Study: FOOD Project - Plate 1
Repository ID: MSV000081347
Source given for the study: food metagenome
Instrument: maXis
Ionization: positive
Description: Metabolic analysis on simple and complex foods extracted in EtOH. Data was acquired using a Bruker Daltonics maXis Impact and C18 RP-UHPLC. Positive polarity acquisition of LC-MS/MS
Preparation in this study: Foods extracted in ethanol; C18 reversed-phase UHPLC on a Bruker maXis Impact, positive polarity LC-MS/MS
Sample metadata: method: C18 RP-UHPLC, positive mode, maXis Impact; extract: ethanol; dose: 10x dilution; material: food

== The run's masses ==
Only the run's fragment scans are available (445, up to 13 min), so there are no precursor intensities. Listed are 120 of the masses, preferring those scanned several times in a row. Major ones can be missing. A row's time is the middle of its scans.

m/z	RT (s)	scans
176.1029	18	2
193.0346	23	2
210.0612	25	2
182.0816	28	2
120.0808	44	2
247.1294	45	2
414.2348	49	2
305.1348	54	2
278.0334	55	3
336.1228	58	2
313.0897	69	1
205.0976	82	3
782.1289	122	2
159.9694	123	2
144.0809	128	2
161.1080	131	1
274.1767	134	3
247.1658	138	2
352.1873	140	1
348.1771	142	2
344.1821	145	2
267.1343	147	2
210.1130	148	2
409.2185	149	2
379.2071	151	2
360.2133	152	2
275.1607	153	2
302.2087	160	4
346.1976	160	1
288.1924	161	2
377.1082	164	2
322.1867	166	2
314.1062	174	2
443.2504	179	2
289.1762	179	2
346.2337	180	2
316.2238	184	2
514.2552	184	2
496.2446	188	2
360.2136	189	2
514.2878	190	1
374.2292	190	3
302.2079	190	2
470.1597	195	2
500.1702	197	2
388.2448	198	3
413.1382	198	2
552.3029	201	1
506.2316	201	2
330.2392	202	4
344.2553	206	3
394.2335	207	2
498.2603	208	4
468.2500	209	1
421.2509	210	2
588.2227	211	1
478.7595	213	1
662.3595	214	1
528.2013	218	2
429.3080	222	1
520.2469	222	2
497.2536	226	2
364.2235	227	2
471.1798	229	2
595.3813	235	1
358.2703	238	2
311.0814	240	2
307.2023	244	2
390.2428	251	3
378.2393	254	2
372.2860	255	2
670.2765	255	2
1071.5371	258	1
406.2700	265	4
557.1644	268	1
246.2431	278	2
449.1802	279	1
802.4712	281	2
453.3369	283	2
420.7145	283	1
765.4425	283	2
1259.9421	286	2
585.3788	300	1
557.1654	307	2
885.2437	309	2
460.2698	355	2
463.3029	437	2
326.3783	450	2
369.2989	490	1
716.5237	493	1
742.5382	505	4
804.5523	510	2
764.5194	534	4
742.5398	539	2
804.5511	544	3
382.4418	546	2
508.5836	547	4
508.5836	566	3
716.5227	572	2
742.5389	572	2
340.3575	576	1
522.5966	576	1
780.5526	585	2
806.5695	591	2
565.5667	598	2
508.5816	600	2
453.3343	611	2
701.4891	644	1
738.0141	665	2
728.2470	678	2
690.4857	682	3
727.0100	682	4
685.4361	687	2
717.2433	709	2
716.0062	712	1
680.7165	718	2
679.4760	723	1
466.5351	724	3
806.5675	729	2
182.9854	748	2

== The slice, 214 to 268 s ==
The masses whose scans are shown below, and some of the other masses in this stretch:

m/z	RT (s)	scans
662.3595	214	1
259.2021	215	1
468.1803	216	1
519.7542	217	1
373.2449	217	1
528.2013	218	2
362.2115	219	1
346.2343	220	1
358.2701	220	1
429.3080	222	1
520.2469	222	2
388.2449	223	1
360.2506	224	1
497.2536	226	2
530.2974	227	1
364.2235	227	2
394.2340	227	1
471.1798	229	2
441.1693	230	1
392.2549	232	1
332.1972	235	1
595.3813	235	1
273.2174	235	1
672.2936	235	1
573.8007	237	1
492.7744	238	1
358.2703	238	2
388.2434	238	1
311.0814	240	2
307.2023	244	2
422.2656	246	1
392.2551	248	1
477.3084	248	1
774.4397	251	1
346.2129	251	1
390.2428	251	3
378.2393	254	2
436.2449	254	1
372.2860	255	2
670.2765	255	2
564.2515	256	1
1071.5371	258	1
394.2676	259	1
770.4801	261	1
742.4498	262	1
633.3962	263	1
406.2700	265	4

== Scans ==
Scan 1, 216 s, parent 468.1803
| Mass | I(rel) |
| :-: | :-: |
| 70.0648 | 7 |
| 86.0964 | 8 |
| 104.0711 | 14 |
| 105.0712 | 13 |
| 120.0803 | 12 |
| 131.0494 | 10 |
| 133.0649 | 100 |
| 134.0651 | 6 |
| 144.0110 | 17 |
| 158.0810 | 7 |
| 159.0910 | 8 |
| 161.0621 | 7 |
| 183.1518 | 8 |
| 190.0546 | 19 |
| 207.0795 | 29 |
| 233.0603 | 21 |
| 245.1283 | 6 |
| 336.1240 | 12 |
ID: By mass alone: 120.0803 C8H10N+, 104.0711 C4H10NO2+, 86.0964 C5H12N+, 70.0648 C4H8N+.

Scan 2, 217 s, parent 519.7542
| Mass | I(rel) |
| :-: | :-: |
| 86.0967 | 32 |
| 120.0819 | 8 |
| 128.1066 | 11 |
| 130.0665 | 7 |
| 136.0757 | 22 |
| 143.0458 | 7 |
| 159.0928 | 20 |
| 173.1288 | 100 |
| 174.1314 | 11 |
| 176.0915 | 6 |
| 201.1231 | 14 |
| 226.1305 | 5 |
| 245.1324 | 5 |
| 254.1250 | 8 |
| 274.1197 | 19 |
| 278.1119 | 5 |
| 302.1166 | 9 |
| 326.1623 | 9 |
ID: By mass alone: 173.1288 C8H17N2O2+, 143.0458 C5H7N2O3+, 136.0757 C8H10NO+, 86.0967 C5H12N+. Often a marker: 136.0757 (tyrosine immonium), 86.0967 (leucine or isoleucine immonium); isomers are possible.

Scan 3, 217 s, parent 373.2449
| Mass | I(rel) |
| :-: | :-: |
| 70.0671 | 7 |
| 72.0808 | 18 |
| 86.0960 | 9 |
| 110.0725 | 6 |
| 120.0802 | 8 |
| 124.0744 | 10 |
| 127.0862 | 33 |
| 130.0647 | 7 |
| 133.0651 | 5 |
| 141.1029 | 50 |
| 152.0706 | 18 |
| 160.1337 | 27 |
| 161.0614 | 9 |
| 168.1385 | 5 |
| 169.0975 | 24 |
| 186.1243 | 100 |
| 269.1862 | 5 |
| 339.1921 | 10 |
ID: By mass alone: 169.0975 C8H13N2O2+, 168.1385 C10H18NO+, 160.1337 C8H18NO2+, 152.0706 C8H10NO2+, 141.1029 C7H13N2O+, 130.0647 C9H8N+, 86.0960 C5H12N+, 72.0808 C4H10N+. Tentative formulas, best first: C17H33N4O5+ 0.27.

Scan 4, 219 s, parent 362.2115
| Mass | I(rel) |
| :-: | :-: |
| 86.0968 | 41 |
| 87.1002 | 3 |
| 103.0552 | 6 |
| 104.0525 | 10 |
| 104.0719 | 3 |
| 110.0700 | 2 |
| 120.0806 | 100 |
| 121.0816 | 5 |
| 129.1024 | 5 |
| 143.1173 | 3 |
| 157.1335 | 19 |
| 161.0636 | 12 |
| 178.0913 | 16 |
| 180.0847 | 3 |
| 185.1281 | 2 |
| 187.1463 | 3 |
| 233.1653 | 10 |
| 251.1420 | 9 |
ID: Ion C16H32N3O4S+, likely [M+H]+ of C16H31N3O4S; structure open. A better scan would help confirm this.
Peak formulas, by exact mass:
251.1420 C10H23N2O3S+
233.1653 C14H21N2O+
161.0636 C7H13O2S+
157.1335 C8H17N2O+
129.1024 C6H13N2O+
120.0806 C8H10N+
104.0525 C4H10NS+
103.0552 C8H7+
86.0968 C5H12N+

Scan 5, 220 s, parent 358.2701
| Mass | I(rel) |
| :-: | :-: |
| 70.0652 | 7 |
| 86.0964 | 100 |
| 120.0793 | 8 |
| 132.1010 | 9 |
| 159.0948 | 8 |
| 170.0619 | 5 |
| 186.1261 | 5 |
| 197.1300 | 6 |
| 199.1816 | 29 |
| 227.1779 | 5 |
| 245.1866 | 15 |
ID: Ion C18H36N3O4+, likely [M+H]+ of C18H35N3O4; structure open.
Ranked candidates for C18H35N3O4 [M+H]+:
Leu-leu-leu, CC(C)CC(N)C(=O)NC(CC(C)C)C(=O)NC(CC(C)C)C(=O)O 0.15
Ile-Ile-Ile, CCC(C)C(N)C(=O)NC(C(=O)NC(C(=O)O)C(C)CC)C(C)CC 0.04
other 0.81
Peak formulas, by exact mass:
245.1866 C12H25N2O3+
199.1816 C11H23N2O+
86.0964 C5H12N+
70.0652 C4H8N+

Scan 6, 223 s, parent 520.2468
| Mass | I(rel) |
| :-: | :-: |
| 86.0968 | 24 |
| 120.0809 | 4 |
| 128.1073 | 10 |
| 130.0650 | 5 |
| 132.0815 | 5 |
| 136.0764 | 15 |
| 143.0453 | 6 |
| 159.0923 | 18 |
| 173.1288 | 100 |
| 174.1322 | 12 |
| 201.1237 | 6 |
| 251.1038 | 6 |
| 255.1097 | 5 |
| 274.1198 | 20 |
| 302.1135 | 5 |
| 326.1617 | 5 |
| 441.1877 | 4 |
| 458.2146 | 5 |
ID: By mass alone: 173.1288 C8H17N2O2+, 159.0923 C10H11N2+, 143.0453 C5H7N2O3+, 136.0764 C8H10NO+, 132.0815 C9H10N+, 130.0650 C9H8N+, 128.1073 C7H14NO+, 86.0968 C5H12N+. Often a marker: 159.0923 (tryptophan immonium), 86.0968 (leucine or isoleucine immonium); isomers are possible.

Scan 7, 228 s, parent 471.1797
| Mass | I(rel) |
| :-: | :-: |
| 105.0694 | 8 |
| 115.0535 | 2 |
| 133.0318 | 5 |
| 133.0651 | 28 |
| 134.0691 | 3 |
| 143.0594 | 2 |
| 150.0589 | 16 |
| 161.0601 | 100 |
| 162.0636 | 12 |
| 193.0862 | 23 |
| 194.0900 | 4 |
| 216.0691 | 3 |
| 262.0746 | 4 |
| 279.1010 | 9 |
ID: By mass alone: 105.0694 C8H9+. Tentative formulas, best first: C21H31N2O8S+ 0.14.

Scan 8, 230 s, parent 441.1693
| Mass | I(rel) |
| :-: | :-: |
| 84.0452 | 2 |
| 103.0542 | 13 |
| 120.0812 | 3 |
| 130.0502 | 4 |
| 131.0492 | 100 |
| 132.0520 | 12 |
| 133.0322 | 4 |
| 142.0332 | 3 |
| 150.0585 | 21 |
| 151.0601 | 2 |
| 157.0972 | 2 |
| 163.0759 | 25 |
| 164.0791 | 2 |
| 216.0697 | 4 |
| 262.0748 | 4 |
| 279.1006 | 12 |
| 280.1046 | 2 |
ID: By mass alone: 103.0542 C8H7+.

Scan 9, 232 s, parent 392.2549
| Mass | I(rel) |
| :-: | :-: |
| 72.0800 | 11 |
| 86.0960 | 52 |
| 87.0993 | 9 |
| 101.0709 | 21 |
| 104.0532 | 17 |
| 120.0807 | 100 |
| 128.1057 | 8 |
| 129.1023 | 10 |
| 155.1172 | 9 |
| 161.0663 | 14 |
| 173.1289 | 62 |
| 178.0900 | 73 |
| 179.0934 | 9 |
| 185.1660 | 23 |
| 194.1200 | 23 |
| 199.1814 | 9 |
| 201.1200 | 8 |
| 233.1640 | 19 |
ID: Ion C21H34N3O4+, likely [M+H]+ of C21H33N3O4; structure open.
Peak formulas, by exact mass:
199.1814 C11H23N2O+
185.1660 C10H21N2O+
173.1289 C8H17N2O2+
155.1172 C8H15N2O+
129.1023 C6H13N2O+
120.0807 C8H10N+
101.0709 C4H9N2O+
86.0960 C5H12N+
72.0800 C4H10N+

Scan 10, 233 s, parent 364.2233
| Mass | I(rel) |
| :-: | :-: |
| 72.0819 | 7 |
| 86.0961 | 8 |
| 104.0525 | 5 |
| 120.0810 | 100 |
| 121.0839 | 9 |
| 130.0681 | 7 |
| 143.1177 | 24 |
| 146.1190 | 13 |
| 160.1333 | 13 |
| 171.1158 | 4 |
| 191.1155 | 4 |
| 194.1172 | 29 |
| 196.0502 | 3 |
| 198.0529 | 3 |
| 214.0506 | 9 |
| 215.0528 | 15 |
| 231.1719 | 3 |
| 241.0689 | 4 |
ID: Ion C19H30N3O4+, likely [M+H]+ of C19H29N3O4; structure open. A better scan would help confirm this.
Peak formulas, by exact mass:
194.1172 C11H16NO2+
160.1333 C8H18NO2+
143.1177 C7H15N2O+
120.0810 C8H10N+
86.0961 C5H12N+

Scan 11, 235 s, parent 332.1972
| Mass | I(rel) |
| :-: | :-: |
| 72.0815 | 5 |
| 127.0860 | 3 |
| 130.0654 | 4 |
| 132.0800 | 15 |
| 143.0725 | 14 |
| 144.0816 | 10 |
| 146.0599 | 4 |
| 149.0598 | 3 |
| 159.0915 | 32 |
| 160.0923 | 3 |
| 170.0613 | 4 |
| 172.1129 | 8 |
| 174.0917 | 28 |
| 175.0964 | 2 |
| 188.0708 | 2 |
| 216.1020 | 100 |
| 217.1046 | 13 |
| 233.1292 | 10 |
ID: Ion C18H26N3O3+, likely [M+H]+ of C18H25N3O3; structure open. Likely class: Carboxylic acids and derivatives.
Ranked candidates for C18H25N3O3 [M+H]+:
CCOC(=O)C(Cc1c[nH]c2ccccc12)NC(=O)C(N)C(C)C (in silico) 0.22
other 0.78
Peak formulas, by exact mass:
233.1292 C13H17N2O2+
216.1020 C13H14NO2+
174.0917 C11H12NO+
172.1129 C12H14N+
159.0915 C10H11N2+
146.0599 C9H8NO+
144.0816 C10H10N+
143.0725 C10H9N+•
132.0800 C9H10N+
130.0654 C9H8N+
72.0815 C4H10N+

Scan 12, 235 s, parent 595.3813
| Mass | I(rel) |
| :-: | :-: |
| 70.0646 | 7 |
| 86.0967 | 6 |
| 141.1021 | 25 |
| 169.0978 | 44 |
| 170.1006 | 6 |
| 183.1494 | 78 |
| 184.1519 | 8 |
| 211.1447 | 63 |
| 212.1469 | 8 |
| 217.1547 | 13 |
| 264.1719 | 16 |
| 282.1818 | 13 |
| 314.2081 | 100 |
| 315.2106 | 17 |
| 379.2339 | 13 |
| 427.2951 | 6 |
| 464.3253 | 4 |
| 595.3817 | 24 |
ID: Ion C29H51N6O7+, likely [M+H]+ of C29H50N6O7; structure open. Likely class: Polypeptides.
Peak formulas, by exact mass:
595.3817 C29H51N6O7+ (precursor)
427.2951 C26H39N2O3+
379.2339 C19H31N4O4+
314.2081 C15H28N3O4+
282.1818 C14H24N3O3+
264.1719 C14H22N3O2+
217.1547 C10H21N2O3+
211.1447 C11H19N2O2+
183.1494 C10H19N2O+
169.0978 C8H13N2O2+
141.1021 C7H13N2O+
86.0967 C5H12N+
70.0646 C4H8N+

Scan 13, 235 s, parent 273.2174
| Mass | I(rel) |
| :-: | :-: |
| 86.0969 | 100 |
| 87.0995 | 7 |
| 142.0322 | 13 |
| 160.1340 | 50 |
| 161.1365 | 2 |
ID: Ion C14H29N2O3+, likely [M+H]+ of C14H28N2O3; structure open. Likely class: Carboxylic acids and derivatives.
Peak formulas, by exact mass:
160.1340 C8H18NO2+
86.0969 C5H12N+

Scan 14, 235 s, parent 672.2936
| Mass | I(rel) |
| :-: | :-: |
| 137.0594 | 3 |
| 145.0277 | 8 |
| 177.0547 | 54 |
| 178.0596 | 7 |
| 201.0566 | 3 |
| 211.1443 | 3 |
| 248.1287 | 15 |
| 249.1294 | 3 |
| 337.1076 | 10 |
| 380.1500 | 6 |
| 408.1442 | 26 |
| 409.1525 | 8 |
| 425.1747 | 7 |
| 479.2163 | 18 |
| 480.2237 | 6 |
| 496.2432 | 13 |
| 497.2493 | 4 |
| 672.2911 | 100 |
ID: Tentative formulas, best first: C32H47N3NaO9S+ 0.09.

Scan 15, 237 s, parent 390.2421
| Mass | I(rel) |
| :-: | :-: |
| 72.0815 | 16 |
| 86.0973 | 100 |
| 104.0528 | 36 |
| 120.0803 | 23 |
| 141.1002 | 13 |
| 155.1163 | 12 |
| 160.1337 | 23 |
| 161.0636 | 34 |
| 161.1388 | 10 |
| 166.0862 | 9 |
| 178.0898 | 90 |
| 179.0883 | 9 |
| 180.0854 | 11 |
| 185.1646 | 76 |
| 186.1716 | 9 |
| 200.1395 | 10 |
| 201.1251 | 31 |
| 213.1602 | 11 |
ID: Ion formula probably C18H36N3O4S+.
Peak formulas, by exact mass:
213.1602 C11H21N2O2+
200.1395 C9H18N3O2+
185.1646 C10H21N2O+
179.0883 C11H15S+
178.0898 C7H16NO2S+
166.0862 C9H12NO2+
161.0636 C7H13O2S+
160.1337 C8H18NO2+
120.0803 C8H10N+
104.0528 C4H10NS+
86.0973 C5H12N+
72.0815 C4H10N+

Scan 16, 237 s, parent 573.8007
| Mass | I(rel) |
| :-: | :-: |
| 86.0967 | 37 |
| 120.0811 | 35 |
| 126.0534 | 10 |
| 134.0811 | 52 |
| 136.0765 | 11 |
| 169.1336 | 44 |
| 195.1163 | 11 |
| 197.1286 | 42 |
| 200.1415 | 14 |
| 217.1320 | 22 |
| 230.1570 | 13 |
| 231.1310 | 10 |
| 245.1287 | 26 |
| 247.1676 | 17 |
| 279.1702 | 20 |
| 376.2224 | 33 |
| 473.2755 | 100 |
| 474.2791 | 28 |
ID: By mass alone: 169.1336 C9H17N2O+, 136.0765 C8H10NO+, 134.0811 C5H12NO3+, 120.0811 C8H10N+, 86.0967 C5H12N+. Often a marker: 120.0811 (phenylalanine immonium), 86.0967 (leucine or isoleucine immonium); isomers are possible.

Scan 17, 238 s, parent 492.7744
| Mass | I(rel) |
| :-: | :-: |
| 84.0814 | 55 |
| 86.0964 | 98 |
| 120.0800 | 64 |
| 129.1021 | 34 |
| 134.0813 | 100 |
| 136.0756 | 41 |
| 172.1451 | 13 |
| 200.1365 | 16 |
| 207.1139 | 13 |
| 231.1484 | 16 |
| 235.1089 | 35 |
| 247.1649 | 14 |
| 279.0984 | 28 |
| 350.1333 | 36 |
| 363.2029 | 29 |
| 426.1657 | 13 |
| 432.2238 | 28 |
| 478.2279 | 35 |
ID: By mass alone: 136.0756 C8H10NO+, 134.0813 C5H12NO3+, 86.0964 C5H12N+, 84.0814 C5H10N+. Often a marker: 136.0756 (tyrosine immonium), 86.0964 (leucine or isoleucine immonium), 84.0814 (lysine or pipecolate immonium); isomers are possible.

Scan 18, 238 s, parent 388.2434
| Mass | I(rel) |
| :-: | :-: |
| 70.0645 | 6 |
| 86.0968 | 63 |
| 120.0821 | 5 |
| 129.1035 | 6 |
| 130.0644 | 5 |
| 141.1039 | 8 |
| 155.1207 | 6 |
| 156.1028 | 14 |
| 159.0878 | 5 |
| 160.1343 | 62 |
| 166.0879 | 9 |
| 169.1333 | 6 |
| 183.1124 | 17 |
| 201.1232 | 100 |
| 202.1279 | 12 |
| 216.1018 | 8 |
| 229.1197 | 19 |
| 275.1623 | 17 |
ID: Ion C18H34N3O6+, likely [M+H]+ of C18H33N3O6; structure open. Likely class: Polypeptides.
Peak formulas, by exact mass:
275.1623 C15H21N3O2+•
201.1232 C9H17N2O3+
183.1124 C9H15N2O2+
169.1333 C9H17N2O+
160.1343 C8H18NO2+
156.1028 C8H14NO2+
130.0644 C9H8N+
86.0968 C5H12N+
70.0645 C4H8N+

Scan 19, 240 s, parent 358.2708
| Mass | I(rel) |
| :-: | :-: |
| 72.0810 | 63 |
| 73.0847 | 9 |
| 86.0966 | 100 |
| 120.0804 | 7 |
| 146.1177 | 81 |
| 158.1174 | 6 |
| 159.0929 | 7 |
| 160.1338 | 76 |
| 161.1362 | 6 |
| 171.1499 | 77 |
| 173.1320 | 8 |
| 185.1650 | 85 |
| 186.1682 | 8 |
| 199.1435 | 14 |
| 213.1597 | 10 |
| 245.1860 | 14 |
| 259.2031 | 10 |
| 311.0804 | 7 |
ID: Ion C18H36N3O4+, likely [M+H]+ of C18H35N3O4; structure open. Likely class: Polypeptides.
Ranked candidates for C18H35N3O4 [M+H]+:
CCOC(=O)C(CC(C)C)NC(=O)C(NC(=O)C(N)C(C)C)C(C)C (in silico) 0.07
CCOC(=O)C(NC(=O)C(NC(=O)C(N)C(C)C)C(C)C)C(C)CC (in silico) 0.03
other 0.90
Peak formulas, by exact mass:
259.2031 C13H27N2O3+
245.1860 C12H25N2O3+
213.1597 C11H21N2O2+
199.1435 C10H19N2O2+
185.1650 C10H21N2O+
173.1320 C13H17+
171.1499 C9H19N2O+
160.1338 C8H18NO2+
158.1174 C8H16NO2+
146.1177 C7H16NO2+
120.0804 C8H10N+
86.0966 C5H12N+
72.0810 C4H10N+

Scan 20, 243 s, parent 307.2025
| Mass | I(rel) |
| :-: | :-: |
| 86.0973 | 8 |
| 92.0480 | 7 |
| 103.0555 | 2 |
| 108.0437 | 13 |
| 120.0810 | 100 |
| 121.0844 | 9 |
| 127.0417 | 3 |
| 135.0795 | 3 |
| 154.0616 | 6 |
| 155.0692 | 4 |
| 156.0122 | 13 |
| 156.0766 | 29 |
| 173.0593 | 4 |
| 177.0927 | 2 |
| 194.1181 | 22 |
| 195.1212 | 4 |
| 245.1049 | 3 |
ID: By mass alone: 120.0810 C8H10N+. Often a marker: 120.0810 (phenylalanine immonium); isomers are possible. Tentative formulas, best first: C17H27N2O3+ 0.10.

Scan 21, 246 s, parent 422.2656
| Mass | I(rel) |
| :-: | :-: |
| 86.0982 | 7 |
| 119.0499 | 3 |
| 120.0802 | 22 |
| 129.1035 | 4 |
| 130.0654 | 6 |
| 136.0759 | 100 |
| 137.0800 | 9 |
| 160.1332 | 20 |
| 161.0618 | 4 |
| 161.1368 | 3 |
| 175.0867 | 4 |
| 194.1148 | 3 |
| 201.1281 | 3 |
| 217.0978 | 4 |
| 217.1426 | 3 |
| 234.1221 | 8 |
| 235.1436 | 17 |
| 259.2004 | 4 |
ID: Ion C22H36N3O5+, likely [M+H]+ of C22H35N3O5; structure open. Likely class: Polypeptides.
Ranked candidates for C22H35N3O5 [M+H]+:
CCOC(=O)C(CC(C)C)NC(=O)C(NC(=O)C(N)Cc1ccc(O)cc1)C(C)C (in silico) 0.12
other 0.88
Peak formulas, by exact mass:
235.1436 C13H19N2O2+
217.0978 C12H13N2O2+
175.0867 C10H11N2O+
160.1332 C8H18NO2+
136.0759 C8H10NO+
130.0654 C9H8N+
120.0802 C8H10N+

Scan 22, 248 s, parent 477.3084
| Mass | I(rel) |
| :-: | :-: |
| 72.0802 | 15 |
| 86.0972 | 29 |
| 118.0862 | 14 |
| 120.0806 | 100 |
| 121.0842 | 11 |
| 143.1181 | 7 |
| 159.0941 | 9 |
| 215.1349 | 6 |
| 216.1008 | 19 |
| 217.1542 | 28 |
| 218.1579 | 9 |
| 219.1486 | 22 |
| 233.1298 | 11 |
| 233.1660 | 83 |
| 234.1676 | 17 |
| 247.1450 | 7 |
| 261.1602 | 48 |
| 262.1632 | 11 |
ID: The ion is C25H41N4O5+. Likely class: Polypeptides.
Peak formulas, by exact mass:
261.1602 C15H21N2O2+
247.1450 C14H19N2O2+
233.1660 C14H21N2O+
233.1298 C13H17N2O2+
219.1486 C13H19N2O+
217.1542 C10H21N2O3+
216.1008 C11H12N4O+•
143.1181 C7H15N2O+
120.0806 C8H10N+
118.0862 C5H12NO2+
86.0972 C5H12N+
72.0802 C4H10N+

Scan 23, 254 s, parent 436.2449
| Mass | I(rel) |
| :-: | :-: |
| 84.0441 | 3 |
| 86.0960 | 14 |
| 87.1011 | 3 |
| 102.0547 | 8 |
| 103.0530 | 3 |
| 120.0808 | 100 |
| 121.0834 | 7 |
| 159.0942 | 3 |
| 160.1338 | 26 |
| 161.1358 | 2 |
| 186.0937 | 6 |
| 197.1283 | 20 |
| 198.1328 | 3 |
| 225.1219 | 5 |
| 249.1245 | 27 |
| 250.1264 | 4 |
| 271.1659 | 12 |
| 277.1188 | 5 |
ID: Ion C22H34N3O6+, likely [M+H]+ of C22H33N3O6; structure open.
Ranked candidates for C22H33N3O6 [M+H]+:
CCOC(=O)C(CC(C)C)NC(=O)C(CCC(=O)O)NC(=O)C(N)Cc1ccccc1 (in silico) 0.12
other 0.88
Peak formulas, by exact mass:
277.1188 C14H17N2O4+
271.1659 C13H23N2O4+
249.1245 C13H17N2O3+
197.1283 C10H17N2O2+
160.1338 C8H18NO2+
120.0808 C8H10N+
102.0547 C4H8NO2+
86.0960 C5H12N+

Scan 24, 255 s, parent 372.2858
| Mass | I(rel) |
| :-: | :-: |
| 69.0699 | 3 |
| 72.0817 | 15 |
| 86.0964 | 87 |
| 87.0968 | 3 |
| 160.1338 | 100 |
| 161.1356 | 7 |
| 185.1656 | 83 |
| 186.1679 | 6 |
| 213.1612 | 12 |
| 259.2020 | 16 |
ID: Ion C19H38N3O4+, likely [M+H]+ of C19H37N3O4; structure open. Likely class: Polypeptides.
Peak formulas, by exact mass:
259.2020 C13H27N2O3+
185.1656 C10H21N2O+
160.1338 C8H18NO2+
86.0964 C5H12N+
72.0817 C4H10N+

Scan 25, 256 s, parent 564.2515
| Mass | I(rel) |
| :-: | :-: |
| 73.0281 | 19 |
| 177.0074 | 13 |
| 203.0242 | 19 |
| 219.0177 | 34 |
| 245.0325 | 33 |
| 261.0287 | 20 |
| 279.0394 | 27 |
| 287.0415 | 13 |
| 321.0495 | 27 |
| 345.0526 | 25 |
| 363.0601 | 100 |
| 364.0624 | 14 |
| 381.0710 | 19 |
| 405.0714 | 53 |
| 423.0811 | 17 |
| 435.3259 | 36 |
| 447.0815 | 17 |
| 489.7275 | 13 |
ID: By mass alone: 73.0281 C3H5O2+.

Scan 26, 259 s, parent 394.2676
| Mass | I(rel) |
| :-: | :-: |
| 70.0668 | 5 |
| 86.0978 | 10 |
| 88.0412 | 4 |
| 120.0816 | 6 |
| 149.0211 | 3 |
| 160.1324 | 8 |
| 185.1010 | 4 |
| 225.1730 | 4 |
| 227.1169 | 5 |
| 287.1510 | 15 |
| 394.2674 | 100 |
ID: Elutes with scan 24, and the two masses fit one molecule, C19H37N3O4, as [M+H]+ there and [M+Na]+ here. The ion is then C19H37N3NaO4+.

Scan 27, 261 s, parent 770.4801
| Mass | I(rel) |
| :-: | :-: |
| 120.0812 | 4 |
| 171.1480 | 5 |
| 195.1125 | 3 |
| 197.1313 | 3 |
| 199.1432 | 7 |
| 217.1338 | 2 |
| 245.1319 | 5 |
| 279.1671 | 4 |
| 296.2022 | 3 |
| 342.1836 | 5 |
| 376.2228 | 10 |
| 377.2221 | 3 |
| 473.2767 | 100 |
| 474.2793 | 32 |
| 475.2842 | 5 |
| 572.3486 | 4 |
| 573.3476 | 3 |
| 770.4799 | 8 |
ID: Ion C40H64N7O8+, likely [M+H]+ of C40H63N7O8; structure open. Likely class: Polypeptides.
Ranked candidates for C40H63N7O8 [M+H]+:
CC(C)CC(NC(=O)C(Cc1ccccc1)NC(=O)C1CCCN1C(=O)C1CCCN1C(=O)C(NC(=O)C(NC(=O)C(N)C(C)C)C(C)C)C(C)C)C(=O)O (in silico) 0.15
other 0.85
Peak formulas, by exact mass:
770.4799 C40H64N7O8+ (precursor)
473.2767 C25H37N4O5+
376.2228 C20H30N3O4+
279.1671 C10H23N4O5+
245.1319 C19H17+

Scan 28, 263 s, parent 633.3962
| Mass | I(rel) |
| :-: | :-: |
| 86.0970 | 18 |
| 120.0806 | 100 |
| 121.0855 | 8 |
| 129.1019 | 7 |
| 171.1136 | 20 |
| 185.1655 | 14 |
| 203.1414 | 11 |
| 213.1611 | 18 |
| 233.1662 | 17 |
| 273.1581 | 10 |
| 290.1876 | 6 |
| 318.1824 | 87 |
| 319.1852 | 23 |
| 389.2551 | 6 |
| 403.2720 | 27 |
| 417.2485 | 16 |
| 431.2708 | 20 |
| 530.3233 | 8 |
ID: Ion C32H53N6O7+, likely [M+H]+ of C32H52N6O7; structure open.
Peak formulas, by exact mass:
530.3233 C29H44N3O6+
417.2485 C22H33N4O4+
403.2720 C22H35N4O3+
318.1824 C17H24N3O3+
290.1876 C16H24N3O2+
203.1414 C12H17N3+•
185.1655 C10H21N2O+
171.1136 C8H15N2O2+
129.1019 C6H13N2O+
120.0806 C8H10N+
86.0970 C5H12N+

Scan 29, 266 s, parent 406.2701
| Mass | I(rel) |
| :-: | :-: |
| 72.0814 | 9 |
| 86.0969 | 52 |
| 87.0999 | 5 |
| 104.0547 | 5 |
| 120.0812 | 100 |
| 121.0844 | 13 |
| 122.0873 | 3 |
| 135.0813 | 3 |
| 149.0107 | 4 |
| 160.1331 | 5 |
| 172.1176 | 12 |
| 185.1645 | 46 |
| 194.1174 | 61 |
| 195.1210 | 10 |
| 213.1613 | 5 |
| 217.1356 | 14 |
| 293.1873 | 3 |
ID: Ion C22H36N3O4+, likely [M+H]+ of C22H35N3O4; structure open.
Ranked candidates for C22H35N3O4 [M+H]+:
CCOC(=O)C(Cc1ccccc1)NC(=O)C(NC(=O)C(N)CC(C)C)C(C)C (in silico) 0.16
CCOC(=O)C(Cc1ccccc1)NC(=O)C(NC(=O)C(N)C(C)CC)C(C)C (in silico) 0.05
other 0.79
Peak formulas, by exact mass:
194.1174 C11H16NO2+
185.1645 C10H21N2O+
160.1331 C8H18NO2+
120.0812 C8H10N+
86.0969 C5H12N+
72.0814 C4H10N+

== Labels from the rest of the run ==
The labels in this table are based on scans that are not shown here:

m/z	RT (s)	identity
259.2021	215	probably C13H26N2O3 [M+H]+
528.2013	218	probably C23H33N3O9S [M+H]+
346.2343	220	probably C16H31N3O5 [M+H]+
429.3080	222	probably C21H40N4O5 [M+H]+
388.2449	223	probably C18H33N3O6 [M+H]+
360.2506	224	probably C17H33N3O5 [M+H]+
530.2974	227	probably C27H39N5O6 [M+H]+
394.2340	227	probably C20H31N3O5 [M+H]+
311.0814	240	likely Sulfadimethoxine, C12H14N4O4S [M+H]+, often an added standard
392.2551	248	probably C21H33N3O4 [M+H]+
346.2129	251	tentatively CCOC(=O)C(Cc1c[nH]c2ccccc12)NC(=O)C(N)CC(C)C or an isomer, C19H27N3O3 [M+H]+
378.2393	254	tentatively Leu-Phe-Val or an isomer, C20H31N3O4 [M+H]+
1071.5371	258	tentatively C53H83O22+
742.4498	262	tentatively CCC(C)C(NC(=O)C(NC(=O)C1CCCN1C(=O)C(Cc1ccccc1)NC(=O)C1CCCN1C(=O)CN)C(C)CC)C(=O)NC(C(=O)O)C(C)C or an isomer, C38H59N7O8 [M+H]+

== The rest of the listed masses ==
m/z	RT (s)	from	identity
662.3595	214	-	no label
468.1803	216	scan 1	no label
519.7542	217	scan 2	no label
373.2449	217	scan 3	no label
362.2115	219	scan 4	probably C16H31N3O4S [M+H]+
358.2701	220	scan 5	probably C18H35N3O4 [M+H]+
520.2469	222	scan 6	no label
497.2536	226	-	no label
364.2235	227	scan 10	probably C19H29N3O4 [M+H]+
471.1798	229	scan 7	no label
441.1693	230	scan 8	no label
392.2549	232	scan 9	probably C21H33N3O4 [M+H]+
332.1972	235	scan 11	probably C18H25N3O3 [M+H]+
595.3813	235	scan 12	probably C29H50N6O7 [M+H]+
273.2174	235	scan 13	probably C14H28N2O3 [M+H]+
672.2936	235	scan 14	no label
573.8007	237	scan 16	no label
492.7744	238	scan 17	no label
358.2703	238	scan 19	probably C18H35N3O4 [M+H]+
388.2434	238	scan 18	probably C18H33N3O6 [M+H]+
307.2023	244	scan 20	no label
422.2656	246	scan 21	probably C22H35N3O5 [M+H]+
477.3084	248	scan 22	C25H41N4O5+
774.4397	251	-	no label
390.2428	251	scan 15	tentatively C18H36N3O4S+
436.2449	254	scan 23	probably C22H33N3O6 [M+H]+
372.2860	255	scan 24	probably C19H37N3O4 [M+H]+
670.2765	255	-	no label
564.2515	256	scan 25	no label
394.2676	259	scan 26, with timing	probably [M+Na]+ of the molecule that gives 372.2860 (C19H37N3O4)
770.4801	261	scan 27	probably C40H63N7O8 [M+H]+
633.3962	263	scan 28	probably C32H52N6O7 [M+H]+
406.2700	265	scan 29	probably C22H35N3O4 [M+H]+

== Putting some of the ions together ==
- At 255 s, 2 masses probably come from one molecule, C19H37N3O4: 372.2860 [M+H]+ and 394.2676 [M+Na]+.